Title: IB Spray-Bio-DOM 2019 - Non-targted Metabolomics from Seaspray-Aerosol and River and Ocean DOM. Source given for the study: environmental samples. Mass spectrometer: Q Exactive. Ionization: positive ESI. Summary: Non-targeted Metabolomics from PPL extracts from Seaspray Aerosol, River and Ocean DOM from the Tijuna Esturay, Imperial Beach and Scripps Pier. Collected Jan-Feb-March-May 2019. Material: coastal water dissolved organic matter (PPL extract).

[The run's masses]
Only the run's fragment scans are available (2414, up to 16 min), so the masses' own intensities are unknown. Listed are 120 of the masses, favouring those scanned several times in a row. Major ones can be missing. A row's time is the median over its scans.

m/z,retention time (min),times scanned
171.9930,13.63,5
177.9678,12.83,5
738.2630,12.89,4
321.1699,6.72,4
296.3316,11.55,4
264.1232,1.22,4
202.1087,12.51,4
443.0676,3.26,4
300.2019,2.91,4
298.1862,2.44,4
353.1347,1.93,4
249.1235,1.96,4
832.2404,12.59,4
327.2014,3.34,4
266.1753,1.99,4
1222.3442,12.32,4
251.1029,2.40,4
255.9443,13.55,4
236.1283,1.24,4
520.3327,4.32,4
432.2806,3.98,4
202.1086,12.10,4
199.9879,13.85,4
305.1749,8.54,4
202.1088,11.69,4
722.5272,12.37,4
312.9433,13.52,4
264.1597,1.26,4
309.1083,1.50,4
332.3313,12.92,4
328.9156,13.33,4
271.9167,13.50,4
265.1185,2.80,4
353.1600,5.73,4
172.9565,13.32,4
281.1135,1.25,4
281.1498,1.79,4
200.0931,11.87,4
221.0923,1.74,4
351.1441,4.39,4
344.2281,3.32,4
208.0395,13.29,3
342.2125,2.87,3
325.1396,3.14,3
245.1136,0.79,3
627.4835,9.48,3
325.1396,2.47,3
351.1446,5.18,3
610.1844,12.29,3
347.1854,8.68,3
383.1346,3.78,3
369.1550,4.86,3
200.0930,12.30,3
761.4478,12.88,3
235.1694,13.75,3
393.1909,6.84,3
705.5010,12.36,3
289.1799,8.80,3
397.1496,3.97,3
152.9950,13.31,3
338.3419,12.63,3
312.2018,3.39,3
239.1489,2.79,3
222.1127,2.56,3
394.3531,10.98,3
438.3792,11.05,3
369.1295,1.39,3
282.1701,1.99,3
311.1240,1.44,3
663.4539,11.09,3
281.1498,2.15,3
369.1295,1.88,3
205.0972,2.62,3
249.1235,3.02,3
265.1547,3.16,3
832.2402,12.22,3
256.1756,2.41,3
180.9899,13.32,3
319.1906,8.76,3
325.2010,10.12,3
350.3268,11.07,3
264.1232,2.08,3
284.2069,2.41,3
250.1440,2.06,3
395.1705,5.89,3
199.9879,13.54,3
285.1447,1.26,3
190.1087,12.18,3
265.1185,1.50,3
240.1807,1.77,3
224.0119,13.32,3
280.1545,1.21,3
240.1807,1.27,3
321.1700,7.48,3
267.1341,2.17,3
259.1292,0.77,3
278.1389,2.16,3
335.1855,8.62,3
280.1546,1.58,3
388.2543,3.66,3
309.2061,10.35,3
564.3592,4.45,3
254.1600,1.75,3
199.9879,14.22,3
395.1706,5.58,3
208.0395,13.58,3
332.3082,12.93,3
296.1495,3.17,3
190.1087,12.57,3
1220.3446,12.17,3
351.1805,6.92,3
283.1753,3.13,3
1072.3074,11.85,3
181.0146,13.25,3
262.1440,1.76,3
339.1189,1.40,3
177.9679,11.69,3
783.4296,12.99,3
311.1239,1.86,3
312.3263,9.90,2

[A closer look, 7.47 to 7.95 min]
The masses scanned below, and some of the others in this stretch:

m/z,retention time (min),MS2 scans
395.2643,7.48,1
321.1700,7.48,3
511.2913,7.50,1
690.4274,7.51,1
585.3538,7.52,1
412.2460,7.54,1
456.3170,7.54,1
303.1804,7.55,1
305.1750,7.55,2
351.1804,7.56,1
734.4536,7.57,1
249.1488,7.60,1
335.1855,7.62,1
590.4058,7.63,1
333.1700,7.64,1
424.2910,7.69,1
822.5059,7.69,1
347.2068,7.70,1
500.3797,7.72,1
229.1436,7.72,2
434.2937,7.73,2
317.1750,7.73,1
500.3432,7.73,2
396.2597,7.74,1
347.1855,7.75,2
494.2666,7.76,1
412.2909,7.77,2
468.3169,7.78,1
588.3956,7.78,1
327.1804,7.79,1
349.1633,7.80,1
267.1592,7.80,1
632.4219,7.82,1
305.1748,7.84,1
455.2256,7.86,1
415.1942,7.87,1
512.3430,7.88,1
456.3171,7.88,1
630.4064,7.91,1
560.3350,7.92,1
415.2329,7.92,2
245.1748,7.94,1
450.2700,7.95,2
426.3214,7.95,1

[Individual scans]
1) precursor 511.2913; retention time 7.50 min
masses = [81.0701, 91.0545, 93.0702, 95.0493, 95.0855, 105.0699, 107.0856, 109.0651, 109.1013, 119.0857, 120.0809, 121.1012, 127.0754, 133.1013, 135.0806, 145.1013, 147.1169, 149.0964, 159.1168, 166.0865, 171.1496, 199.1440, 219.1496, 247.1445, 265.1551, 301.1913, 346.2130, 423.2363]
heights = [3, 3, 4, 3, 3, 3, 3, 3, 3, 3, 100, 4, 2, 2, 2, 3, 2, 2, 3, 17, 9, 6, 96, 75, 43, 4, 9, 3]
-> [M+H]+ of C28H38N4O5; a weak lead is Bilaid A, CC(C)C(NC(=O)C(N)Cc1ccccc1)C(=O)NC(C(=O)NC(Cc1ccccc1)C(=O)O)C(C)C or something close to it. Confidence 0.68.
Peak assignments: m/z 120.0809 C8H10N+ | m/z 166.0865 C9H12NO2+ | m/z 171.1496 C9H19N2O+ | m/z 199.1440 C10H19N2O2+ | m/z 219.1496 C13H19N2O+ | m/z 247.1445 C14H19N2O2+ | m/z 265.1551 C14H21N2O3+ | m/z 346.2130 C19H28N3O3+ (loss of C9H11NO2)

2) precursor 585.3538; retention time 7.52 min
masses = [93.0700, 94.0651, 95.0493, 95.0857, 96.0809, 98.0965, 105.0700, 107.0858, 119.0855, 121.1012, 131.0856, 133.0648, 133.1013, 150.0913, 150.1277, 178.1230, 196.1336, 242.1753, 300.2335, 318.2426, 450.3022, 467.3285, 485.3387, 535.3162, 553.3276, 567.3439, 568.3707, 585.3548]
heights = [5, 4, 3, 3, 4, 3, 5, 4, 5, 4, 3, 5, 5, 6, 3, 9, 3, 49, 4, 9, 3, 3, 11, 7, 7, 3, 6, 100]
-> C33H49N2O7+; most likely C33H48N2O7 as [M+H]+. No structure assigned. Confidence 0.81.
Peak assignments: m/z 93.0700 C7H9+ | m/z 94.0651 C6H8N+ | m/z 95.0493 C6H7O+ | m/z 95.0857 C7H11+ | m/z 96.0809 C6H10N+ | m/z 98.0965 C6H12N+ | m/z 105.0700 C8H9+ | m/z 107.0858 C8H11+ | m/z 119.0855 C9H11+ | m/z 121.1012 C9H13+ | m/z 131.0856 C10H11+ | m/z 133.0648 C9H9O+ | m/z 133.1013 C10H13+ | m/z 150.0913 C9H12NO+ | m/z 150.1277 C10H16N+ | m/z 178.1230 C11H16NO+ | m/z 196.1336 C11H18NO2+ | m/z 242.1753 C13H24NO3+ | m/z 318.2426 C20H32NO2+ | m/z 467.3285 C29H43N2O3+ (loss of C4H6O4) | m/z 485.3387 C29H45N2O4+ (loss of C4H4O3) | m/z 535.3162 C32H43N2O5+ | m/z 553.3276 C32H45N2O6+ (loss of CH4O) | m/z 567.3439 C33H47N2O6+ (loss of H2O) | m/z 585.3548 precursor

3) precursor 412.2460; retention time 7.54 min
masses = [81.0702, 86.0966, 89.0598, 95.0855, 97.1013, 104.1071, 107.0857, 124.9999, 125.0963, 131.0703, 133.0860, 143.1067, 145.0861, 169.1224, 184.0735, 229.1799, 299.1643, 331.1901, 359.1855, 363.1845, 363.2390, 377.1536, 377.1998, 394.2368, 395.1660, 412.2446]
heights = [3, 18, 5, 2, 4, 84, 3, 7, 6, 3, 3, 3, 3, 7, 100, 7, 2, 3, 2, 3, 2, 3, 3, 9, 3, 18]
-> [M+H]+ of LPC 10:0, C18H38NO7P (rule-based lipid annotation).
Peak assignments: m/z 86.0966 C5H12N+ | m/z 89.0598 C4H9O2+ | m/z 104.1071 C5H14NO+ | m/z 124.9999 C2H6O4P+ | m/z 125.0963 C8H13O+ | m/z 169.1224 C10H17O2+ | m/z 184.0735 C5H15NO4P+ | m/z 229.1799 C13H25O3+ (loss of C5H14NO4P) | m/z 394.2368 C18H37NO6P+ (loss of H2O) | m/z 412.2446 precursor

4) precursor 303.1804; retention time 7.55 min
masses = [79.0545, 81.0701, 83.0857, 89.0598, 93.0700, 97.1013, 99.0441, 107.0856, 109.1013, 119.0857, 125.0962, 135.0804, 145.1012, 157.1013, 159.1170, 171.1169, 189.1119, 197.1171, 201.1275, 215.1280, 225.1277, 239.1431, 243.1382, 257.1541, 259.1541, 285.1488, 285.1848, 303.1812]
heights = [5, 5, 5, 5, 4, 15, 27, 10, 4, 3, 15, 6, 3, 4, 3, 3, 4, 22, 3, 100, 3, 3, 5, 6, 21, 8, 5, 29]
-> C15H27O6+; most likely C15H26O6 as [M+H]+. No structure assigned. Confidence 0.88.
Peak assignments: m/z 79.0545 C6H7+ | m/z 81.0701 C6H9+ | m/z 83.0857 C6H11+ | m/z 89.0598 C4H9O2+ | m/z 93.0700 C7H9+ | m/z 97.1013 C7H13+ | m/z 99.0441 C5H7O2+ | m/z 107.0856 C8H11+ (loss of C7H16O6) | m/z 109.1013 C8H13+ (loss of C7H14O6) | m/z 125.0962 C8H13O+ (loss of C7H14O5) | m/z 135.0804 C9H11O+ | m/z 189.1119 C9H17O4+ (loss of C6H10O2) | m/z 197.1171 C11H17O3+ (loss of C4H10O3) | m/z 215.1280 C11H19O4+ (loss of C4H8O2) | m/z 259.1541 C13H23O5+ (loss of C2H4O) | m/z 303.1812 precursor
Candidates for C15H26O6 [M+H]+, with the chance of each: O=C1CCCCCCCC(=O)OCCOCCOCCO1 (in silico) (17%) | something else (83%)

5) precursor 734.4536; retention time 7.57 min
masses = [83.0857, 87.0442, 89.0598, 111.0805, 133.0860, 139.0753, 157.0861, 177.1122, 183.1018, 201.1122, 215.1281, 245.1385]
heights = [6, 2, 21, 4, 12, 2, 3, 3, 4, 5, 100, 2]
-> C33H68NO16+; most likely C33H64O16 as [M+NH4]+. No structure assigned. Confidence 0.83.
Peak assignments: m/z 83.0857 C6H11+ | m/z 89.0598 C4H9O2+ | m/z 111.0805 C7H11O+ | m/z 133.0860 C6H13O3+ | m/z 183.1018 C10H15O3+ | m/z 201.1122 C10H17O4+ | m/z 215.1281 C11H19O4+

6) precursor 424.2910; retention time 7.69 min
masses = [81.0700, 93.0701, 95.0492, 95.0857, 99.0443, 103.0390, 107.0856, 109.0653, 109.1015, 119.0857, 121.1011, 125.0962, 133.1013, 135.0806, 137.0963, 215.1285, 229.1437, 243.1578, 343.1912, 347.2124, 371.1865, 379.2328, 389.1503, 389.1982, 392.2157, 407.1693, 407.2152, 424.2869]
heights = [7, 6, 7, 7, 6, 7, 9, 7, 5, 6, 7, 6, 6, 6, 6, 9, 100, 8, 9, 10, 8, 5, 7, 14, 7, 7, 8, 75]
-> Fragments with one fitting formula: 137.0963 C9H13O+, 135.0806 C9H11O+, 133.1013 C10H13+, 125.0962 C8H13O+, 121.1011 C9H13+, 119.0857 C9H11+, 109.1015 C8H13+, 109.0653 C7H9O+, 107.0856 C8H11+, 103.0390 C4H7O3+, 99.0443 C5H7O2+, 95.0857 C7H11+, 95.0492 C6H7O+, 93.0701 C7H9+, 81.0700 C6H9+. Formula candidates: C20H42NO8+, score 0.10.

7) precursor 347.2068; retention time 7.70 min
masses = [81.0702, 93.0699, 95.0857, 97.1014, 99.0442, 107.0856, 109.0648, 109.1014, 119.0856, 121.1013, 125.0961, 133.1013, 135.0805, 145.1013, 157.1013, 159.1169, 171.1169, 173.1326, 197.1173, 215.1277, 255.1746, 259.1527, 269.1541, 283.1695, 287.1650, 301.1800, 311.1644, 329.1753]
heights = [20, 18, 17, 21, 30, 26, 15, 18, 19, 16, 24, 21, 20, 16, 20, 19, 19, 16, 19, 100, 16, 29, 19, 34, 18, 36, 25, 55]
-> C17H31O7+; most likely C17H30O7 as [M+H]+. No structure assigned. Confidence 0.76.
Peak assignments: m/z 81.0702 C6H9+ | m/z 93.0699 C7H9+ | m/z 95.0857 C7H11+ | m/z 97.1014 C7H13+ | m/z 99.0442 C5H7O2+ | m/z 107.0856 C8H11+ | m/z 109.0648 C7H9O+ | m/z 109.1014 C8H13+ | m/z 119.0856 C9H11+ | m/z 121.1013 C9H13+ | m/z 125.0961 C8H13O+ | m/z 133.1013 C10H13+ | m/z 135.0805 C9H11O+ | m/z 145.1013 C11H13+ | m/z 157.1013 C12H13+ | m/z 159.1169 C12H15+ | m/z 171.1169 C13H15+ | m/z 173.1326 C13H17+ | m/z 197.1173 C11H17O3+ (loss of C6H14O4) | m/z 215.1277 C11H19O4+ (loss of C6H12O3)
Candidates for C17H30O7 [M+H]+, with the chance of each: 1,4,7,10,13-pentaoxacyclodocosane-14,22-dione, O=C1CCCCCCCC(=O)OCCOCCOCCOCCO1 (12%) | something else (88%)

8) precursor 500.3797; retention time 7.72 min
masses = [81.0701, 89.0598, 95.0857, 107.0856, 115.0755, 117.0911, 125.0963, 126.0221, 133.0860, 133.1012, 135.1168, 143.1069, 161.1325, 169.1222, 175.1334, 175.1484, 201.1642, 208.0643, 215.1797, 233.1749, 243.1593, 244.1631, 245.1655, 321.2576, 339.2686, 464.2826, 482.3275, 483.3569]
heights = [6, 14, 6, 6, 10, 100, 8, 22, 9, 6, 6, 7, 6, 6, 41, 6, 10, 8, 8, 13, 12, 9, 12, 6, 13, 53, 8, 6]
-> [M+NH4]+ of C24H50O9; probably PPG (8), CC(O)COC(C)COC(C)COC(C)COC(C)COC(C)COC(C)COC(C)CO or a near isomer. Confidence 0.80.
Peak assignments: m/z 81.0701 C6H9+ | m/z 89.0598 C4H9O2+ | m/z 95.0857 C7H11+ | m/z 107.0856 C8H11+ | m/z 115.0755 C6H11O2+ | m/z 117.0911 C6H13O2+ | m/z 125.0963 C8H13O+ | m/z 133.0860 C6H13O3+ | m/z 133.1012 C10H13+ | m/z 135.1168 C10H15+ | m/z 143.1069 C8H15O2+ | m/z 161.1325 C12H17+ | m/z 169.1222 C10H17O2+ | m/z 175.1334 C9H19O3+ | m/z 175.1484 C13H19+ | m/z 201.1642 C15H21+ | m/z 215.1797 C16H23+ | m/z 233.1749 C12H25O4+ | m/z 243.1593 C13H23O4+
Candidates for C24H50O9 [M+NH4]+, with the chance of each: PPG (8), CC(O)COC(C)COC(C)COC(C)COC(C)COC(C)COC(C)COC(C)CO (20%) | something else (80%)

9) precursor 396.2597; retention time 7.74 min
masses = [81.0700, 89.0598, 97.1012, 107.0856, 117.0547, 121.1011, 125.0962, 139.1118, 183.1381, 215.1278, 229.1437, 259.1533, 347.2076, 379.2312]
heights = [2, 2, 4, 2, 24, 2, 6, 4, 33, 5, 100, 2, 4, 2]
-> Ion formula C18H38NO8+; adduct and structure open. Much of the strong signal is not assigned to this ion.

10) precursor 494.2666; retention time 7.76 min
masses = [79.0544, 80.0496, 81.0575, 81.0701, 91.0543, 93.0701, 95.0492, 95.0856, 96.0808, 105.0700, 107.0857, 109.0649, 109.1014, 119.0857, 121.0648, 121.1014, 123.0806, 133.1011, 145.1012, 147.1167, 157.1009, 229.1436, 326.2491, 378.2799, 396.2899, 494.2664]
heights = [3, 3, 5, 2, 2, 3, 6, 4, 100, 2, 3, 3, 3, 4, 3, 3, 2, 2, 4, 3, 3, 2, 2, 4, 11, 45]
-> Precursor loses H3PO4 to 396.2899. Fragments with one fitting formula: 96.0808 C6H10N+, 95.0492 C6H7O+. Formula candidates: C26H41NO6P+, score 0.45.

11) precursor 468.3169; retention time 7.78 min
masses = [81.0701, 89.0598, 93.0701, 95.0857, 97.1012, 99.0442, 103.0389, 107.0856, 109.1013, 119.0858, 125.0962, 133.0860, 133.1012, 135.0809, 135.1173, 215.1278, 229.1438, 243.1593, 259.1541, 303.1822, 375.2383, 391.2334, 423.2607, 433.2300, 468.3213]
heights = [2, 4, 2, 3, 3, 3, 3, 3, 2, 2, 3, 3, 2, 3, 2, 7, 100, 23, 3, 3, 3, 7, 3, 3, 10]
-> C22H46NO9+; most likely C22H42O9 as [M+NH4]+. No structure assigned. Confidence 0.89.
Peak assignments: m/z 89.0598 C4H9O2+ | m/z 215.1278 C11H19O4+ | m/z 229.1438 C12H21O4+ | m/z 243.1593 C13H23O4+ | m/z 391.2334 C19H35O8+ | m/z 468.3213 precursor

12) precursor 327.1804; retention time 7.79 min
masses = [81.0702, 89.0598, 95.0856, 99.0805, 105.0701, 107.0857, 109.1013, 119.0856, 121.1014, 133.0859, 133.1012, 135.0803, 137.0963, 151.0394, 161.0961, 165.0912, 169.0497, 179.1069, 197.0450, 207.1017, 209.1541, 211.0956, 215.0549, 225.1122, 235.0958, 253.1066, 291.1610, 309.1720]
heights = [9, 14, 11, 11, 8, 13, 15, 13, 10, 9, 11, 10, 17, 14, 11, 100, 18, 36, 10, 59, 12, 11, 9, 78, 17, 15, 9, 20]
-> C17H27O6+; most likely C17H26O6 as [M+H]+. No structure assigned. Confidence 0.85.
Peak assignments: m/z 81.0702 C6H9+ | m/z 89.0598 C4H9O2+ | m/z 95.0856 C7H11+ | m/z 99.0805 C6H11O+ | m/z 105.0701 C8H9+ | m/z 107.0857 C8H11+ | m/z 109.1013 C8H13+ | m/z 119.0856 C9H11+ | m/z 121.1014 C9H13+ | m/z 133.0859 C6H13O3+ (loss of C11H14O3) | m/z 133.1012 C10H13+ (loss of C7H14O6) | m/z 135.0803 C9H11O+ (loss of C8H16O5) | m/z 137.0963 C9H13O+ (loss of C8H14O5) | m/z 151.0394 C8H7O3+ (loss of C9H20O3) | m/z 161.0961 C11H13O+ (loss of C6H14O5) | m/z 165.0912 C10H13O2+ (loss of C7H14O4) | m/z 169.0497 C8H9O4+ (loss of C9H18O2) | m/z 179.1069 C11H15O2+ (loss of C6H12O4) | m/z 197.0450 C9H9O5+ (loss of C8H18O) | m/z 207.1017 C12H15O3+ (loss of C5H12O3) | m/z 209.1541 C13H21O2+ (loss of C4H6O4) | m/z 215.0549 C9H11O6+ (loss of C8H16) | m/z 225.1122 C12H17O4+ (loss of C5H10O2) | m/z 253.1066 C13H17O5+ (loss of C4H10O)

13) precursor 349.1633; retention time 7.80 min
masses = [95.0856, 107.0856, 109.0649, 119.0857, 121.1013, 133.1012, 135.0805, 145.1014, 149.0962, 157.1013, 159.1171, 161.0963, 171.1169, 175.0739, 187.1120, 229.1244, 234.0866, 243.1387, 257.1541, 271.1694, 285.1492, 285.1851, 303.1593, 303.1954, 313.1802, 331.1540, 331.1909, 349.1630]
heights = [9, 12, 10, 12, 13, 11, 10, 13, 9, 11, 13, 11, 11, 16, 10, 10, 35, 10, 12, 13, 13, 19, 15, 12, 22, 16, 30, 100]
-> Tentative composition C17H26NaO6+. Another ion of the same compound would help confirm this. Confidence 0.76.
Peak assignments: m/z 95.0856 C7H11+ | m/z 107.0856 C8H11+ | m/z 109.0649 C7H9O+ | m/z 119.0857 C9H11+ | m/z 121.1013 C9H13+ | m/z 133.1012 C10H13+ | m/z 135.0805 C9H11O+ | m/z 145.1014 C11H13+ | m/z 149.0962 C10H13O+ | m/z 157.1013 C12H13+ | m/z 159.1171 C12H15+ (loss of C5H11NaO6) | m/z 161.0963 C11H13O+ (loss of C6H13NaO5) | m/z 171.1169 C13H15+ | m/z 175.0739 C9H12NaO2+ (loss of C8H14O4) | m/z 187.1120 C13H15O+ | m/z 234.0866 C11H15NaO4+• | m/z 243.1387 C16H19O2+ | m/z 257.1541 C17H21O2+ | m/z 349.1630 precursor

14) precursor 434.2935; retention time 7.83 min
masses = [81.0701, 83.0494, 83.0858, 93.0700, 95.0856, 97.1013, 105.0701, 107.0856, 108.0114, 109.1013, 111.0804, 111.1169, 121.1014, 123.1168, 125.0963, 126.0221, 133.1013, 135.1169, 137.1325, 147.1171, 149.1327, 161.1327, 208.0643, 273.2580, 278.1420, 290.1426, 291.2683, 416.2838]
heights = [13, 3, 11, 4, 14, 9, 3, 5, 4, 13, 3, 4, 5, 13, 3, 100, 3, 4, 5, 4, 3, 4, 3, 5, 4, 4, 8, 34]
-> A weak lead: FA 20:1;O amide of taurine, C22H43NO5S, [M+H]+. Confidence 0.78.
Peak assignments: m/z 81.0701 C6H9+ | m/z 83.0858 C6H11+ | m/z 93.0700 C7H9+ | m/z 95.0856 C7H11+ | m/z 97.1013 C7H13+ | m/z 107.0856 C8H11+ | m/z 109.1013 C8H13+ | m/z 111.1169 C8H15+ | m/z 121.1014 C9H13+ | m/z 123.1168 C9H15+ | m/z 126.0221 C2H8NO3S+ | m/z 137.1325 C10H17+ | m/z 273.2580 C20H33+ | m/z 278.1420 C12H24NO4S+ (loss of C10H20O) | m/z 291.2683 C20H35O+ | m/z 416.2838 C22H42NO4S+ (loss of H2O)

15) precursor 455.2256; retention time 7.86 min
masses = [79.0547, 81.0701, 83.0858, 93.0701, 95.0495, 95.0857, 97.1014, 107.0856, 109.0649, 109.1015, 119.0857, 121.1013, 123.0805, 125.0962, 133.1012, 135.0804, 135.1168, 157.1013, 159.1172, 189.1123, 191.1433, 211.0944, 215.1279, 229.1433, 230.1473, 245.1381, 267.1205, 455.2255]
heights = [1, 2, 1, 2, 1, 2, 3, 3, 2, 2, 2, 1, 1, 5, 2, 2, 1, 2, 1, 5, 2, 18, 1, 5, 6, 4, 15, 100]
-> Tentative composition C21H36NaO9+.
Peak assignments: m/z 79.0547 C6H7+ | m/z 81.0701 C6H9+ | m/z 83.0858 C6H11+ | m/z 93.0701 C7H9+ | m/z 95.0495 C6H7O+ | m/z 95.0857 C7H11+ | m/z 97.1014 C7H13+ | m/z 107.0856 C8H11+ | m/z 109.0649 C7H9O+ | m/z 109.1015 C8H13+ | m/z 119.0857 C9H11+ | m/z 121.1013 C9H13+ | m/z 123.0805 C8H11O+ | m/z 125.0962 C8H13O+ | m/z 133.1012 C10H13+ | m/z 135.0804 C9H11O+ | m/z 135.1168 C10H15+ | m/z 157.1013 C12H13+ | m/z 159.1172 C12H15+ | m/z 189.1123 C9H17O4+ | m/z 191.1433 C13H19O+ | m/z 211.0944 C9H16NaO4+ | m/z 215.1279 C11H19O4+ | m/z 229.1433 C12H21O4+ | m/z 245.1381 C12H21O5+ | m/z 267.1205 C12H20NaO5+ (loss of C9H16O4) | m/z 455.2255 precursor

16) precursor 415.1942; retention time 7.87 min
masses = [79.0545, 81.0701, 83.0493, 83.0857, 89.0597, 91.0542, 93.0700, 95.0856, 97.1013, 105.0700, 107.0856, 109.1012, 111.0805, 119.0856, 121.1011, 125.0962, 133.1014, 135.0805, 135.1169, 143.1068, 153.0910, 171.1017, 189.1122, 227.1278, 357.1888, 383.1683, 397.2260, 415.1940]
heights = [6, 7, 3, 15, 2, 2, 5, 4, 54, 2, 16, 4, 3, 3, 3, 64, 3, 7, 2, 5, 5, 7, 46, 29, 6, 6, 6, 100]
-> Tentative composition C18H32NaO9+. Another ion of the same compound would help confirm this. Confidence 0.66.
Peak assignments: m/z 79.0545 C6H7+ | m/z 81.0701 C6H9+ | m/z 83.0493 C5H7O+ | m/z 83.0857 C6H11+ | m/z 93.0700 C7H9+ | m/z 95.0856 C7H11+ | m/z 97.1013 C7H13+ | m/z 107.0856 C8H11+ | m/z 109.1012 C8H13+ | m/z 111.0805 C7H11O+ | m/z 119.0856 C9H11+ | m/z 121.1011 C9H13+ | m/z 125.0962 C8H13O+ | m/z 133.1014 C10H13+ | m/z 135.0805 C9H11O+ | m/z 143.1068 C8H15O2+ | m/z 153.0910 C9H13O2+ | m/z 171.1017 C9H15O3+ | m/z 189.1122 C9H17O4+ | m/z 227.1278 C12H19O4+ (loss of C6H13NaO5) | m/z 357.1888 C16H30NaO7+ (loss of C2H2O2) | m/z 383.1683 C17H28NaO8+ (loss of CH4O) | m/z 415.1940 precursor

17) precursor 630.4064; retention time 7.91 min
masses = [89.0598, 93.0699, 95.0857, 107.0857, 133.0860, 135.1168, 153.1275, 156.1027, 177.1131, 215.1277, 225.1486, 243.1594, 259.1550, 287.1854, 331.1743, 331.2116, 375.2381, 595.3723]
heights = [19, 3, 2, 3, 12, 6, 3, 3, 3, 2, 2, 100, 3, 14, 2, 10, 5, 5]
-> C29H60NO13+; most likely C29H56O13 as [M+NH4]+. No structure assigned. Confidence 0.86.
Peak assignments: m/z 89.0598 C4H9O2+ | m/z 133.0860 C6H13O3+ | m/z 135.1168 C10H15+ | m/z 243.1594 C13H23O4+ | m/z 287.1854 C15H27O5+ | m/z 331.2116 C17H31O6+
Candidates for C29H56O13 [M+NH4]+, with the chance of each: O=C(O)CCCCCCCCCC(=O)OCCOCCOCCOCCOCCOCCOCCOCCOCCO (in silico) (9%) | O=C(CCCCCCCCCC(=O)OCCOCCOCCOCCOCCO)OCCOCCOCCOCCO (in silico) (3%) | something else (88%)

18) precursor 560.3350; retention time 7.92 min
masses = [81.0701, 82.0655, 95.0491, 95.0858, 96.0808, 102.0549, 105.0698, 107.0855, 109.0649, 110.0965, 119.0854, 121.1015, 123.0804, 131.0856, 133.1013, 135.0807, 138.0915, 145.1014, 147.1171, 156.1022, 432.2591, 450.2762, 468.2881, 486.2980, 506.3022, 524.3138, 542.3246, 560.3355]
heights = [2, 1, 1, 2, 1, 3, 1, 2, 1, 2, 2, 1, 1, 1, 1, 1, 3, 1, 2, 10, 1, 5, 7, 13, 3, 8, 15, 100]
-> Precursor loses H2O to 542.3246, 2 H2O to 524.3138. Formula candidates: C28H51NO8P+, score 0.88. The first would be C28H50NO8P as [M+H]+. If C28H51NO8P+: assigned product ions: 542.3246 C28H49NO7P+, 524.3138 C28H47NO6P+, 506.3022 C28H45NO5P+, 486.2980 C25H45NO6P+, 468.2881 C25H43NO5P+, 450.2762 C25H41NO4P+, 156.1022 C8H14NO2+, 147.1171 C11H15+, 145.1014 C11H13+, 138.0915 C8H12NO+, 135.0807 C9H11O+, 133.1013 C10H13+, 131.0856 C10H11+, 123.0804 C8H11O+, 121.1015 C9H13+, 119.0854 C9H11+, 110.0965 C7H12N+, 109.0649 C7H9O+, 107.0855 C8H11+, 105.0698 C8H9+, 102.0549 C4H8NO2+, 96.0808 C6H10N+, 95.0858 C7H11+, 95.0491 C6H7O+, 82.0655 C5H8N+, 81.0701 C6H9+.

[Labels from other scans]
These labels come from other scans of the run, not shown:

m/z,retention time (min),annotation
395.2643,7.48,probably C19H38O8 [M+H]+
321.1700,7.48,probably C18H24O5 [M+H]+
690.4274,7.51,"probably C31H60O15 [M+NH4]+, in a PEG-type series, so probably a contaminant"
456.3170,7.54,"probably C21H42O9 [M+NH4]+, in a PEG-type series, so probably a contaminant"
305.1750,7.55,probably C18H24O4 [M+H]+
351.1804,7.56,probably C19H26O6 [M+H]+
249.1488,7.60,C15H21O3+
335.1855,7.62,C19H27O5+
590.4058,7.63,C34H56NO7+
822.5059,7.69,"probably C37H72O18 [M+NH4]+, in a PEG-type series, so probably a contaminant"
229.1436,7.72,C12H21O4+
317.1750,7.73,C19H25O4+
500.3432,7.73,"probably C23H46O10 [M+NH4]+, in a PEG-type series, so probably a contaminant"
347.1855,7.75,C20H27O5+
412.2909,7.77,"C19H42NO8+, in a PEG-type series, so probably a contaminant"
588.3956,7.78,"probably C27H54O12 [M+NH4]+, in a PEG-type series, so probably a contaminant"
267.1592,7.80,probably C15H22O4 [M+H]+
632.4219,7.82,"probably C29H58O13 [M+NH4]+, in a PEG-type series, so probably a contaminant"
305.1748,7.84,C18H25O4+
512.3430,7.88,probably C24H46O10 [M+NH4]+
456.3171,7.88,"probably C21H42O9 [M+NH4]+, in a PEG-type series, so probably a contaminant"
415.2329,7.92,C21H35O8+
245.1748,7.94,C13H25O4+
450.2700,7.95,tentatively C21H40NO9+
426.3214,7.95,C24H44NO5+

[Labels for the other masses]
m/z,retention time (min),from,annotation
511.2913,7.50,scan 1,"tentatively Bilaid A or an isomer, C28H38N4O5 [M+H]+"
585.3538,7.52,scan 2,probably C33H48N2O7 [M+H]+
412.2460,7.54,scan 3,"LPC 10:0, C18H38NO7P [M+H]+"
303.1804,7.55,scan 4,probably C15H26O6 [M+H]+
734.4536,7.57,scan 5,"probably C33H64O16 [M+NH4]+, in a PEG-type series, so probably a contaminant"
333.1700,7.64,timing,probably [M+H-H2O]+ of the molecule that gives 351.1804 (C19H26O6)
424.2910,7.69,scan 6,unassigned
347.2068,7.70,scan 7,probably C17H30O7 [M+H]+
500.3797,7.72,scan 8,"likely PPG (8) or an isomer, C24H50O9 [M+NH4]+, usually a lab contaminant"
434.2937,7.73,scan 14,"tentatively FA 20:1;O amide of taurine, C22H43NO5S [M+H]+"
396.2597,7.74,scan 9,probably C18H38NO8+ (the spectrum may be mixed)
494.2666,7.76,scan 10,unassigned
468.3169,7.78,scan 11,probably C22H42O9 [M+NH4]+
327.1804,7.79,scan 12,probably C17H26O6 [M+H]+
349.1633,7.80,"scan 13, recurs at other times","tentatively C17H26NaO6+ (perhaps background, or a peak's tail)"
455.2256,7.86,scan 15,tentatively C21H36NaO9+
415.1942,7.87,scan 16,tentatively C18H32NaO9+
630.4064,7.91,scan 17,probably C29H56O13 [M+NH4]+
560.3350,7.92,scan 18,unassigned

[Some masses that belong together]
- At 7.56 min, 2 masses probably come from one molecule, C19H26O6: 351.1804 [M+H]+ and 333.1700 [M+H-H2O]+.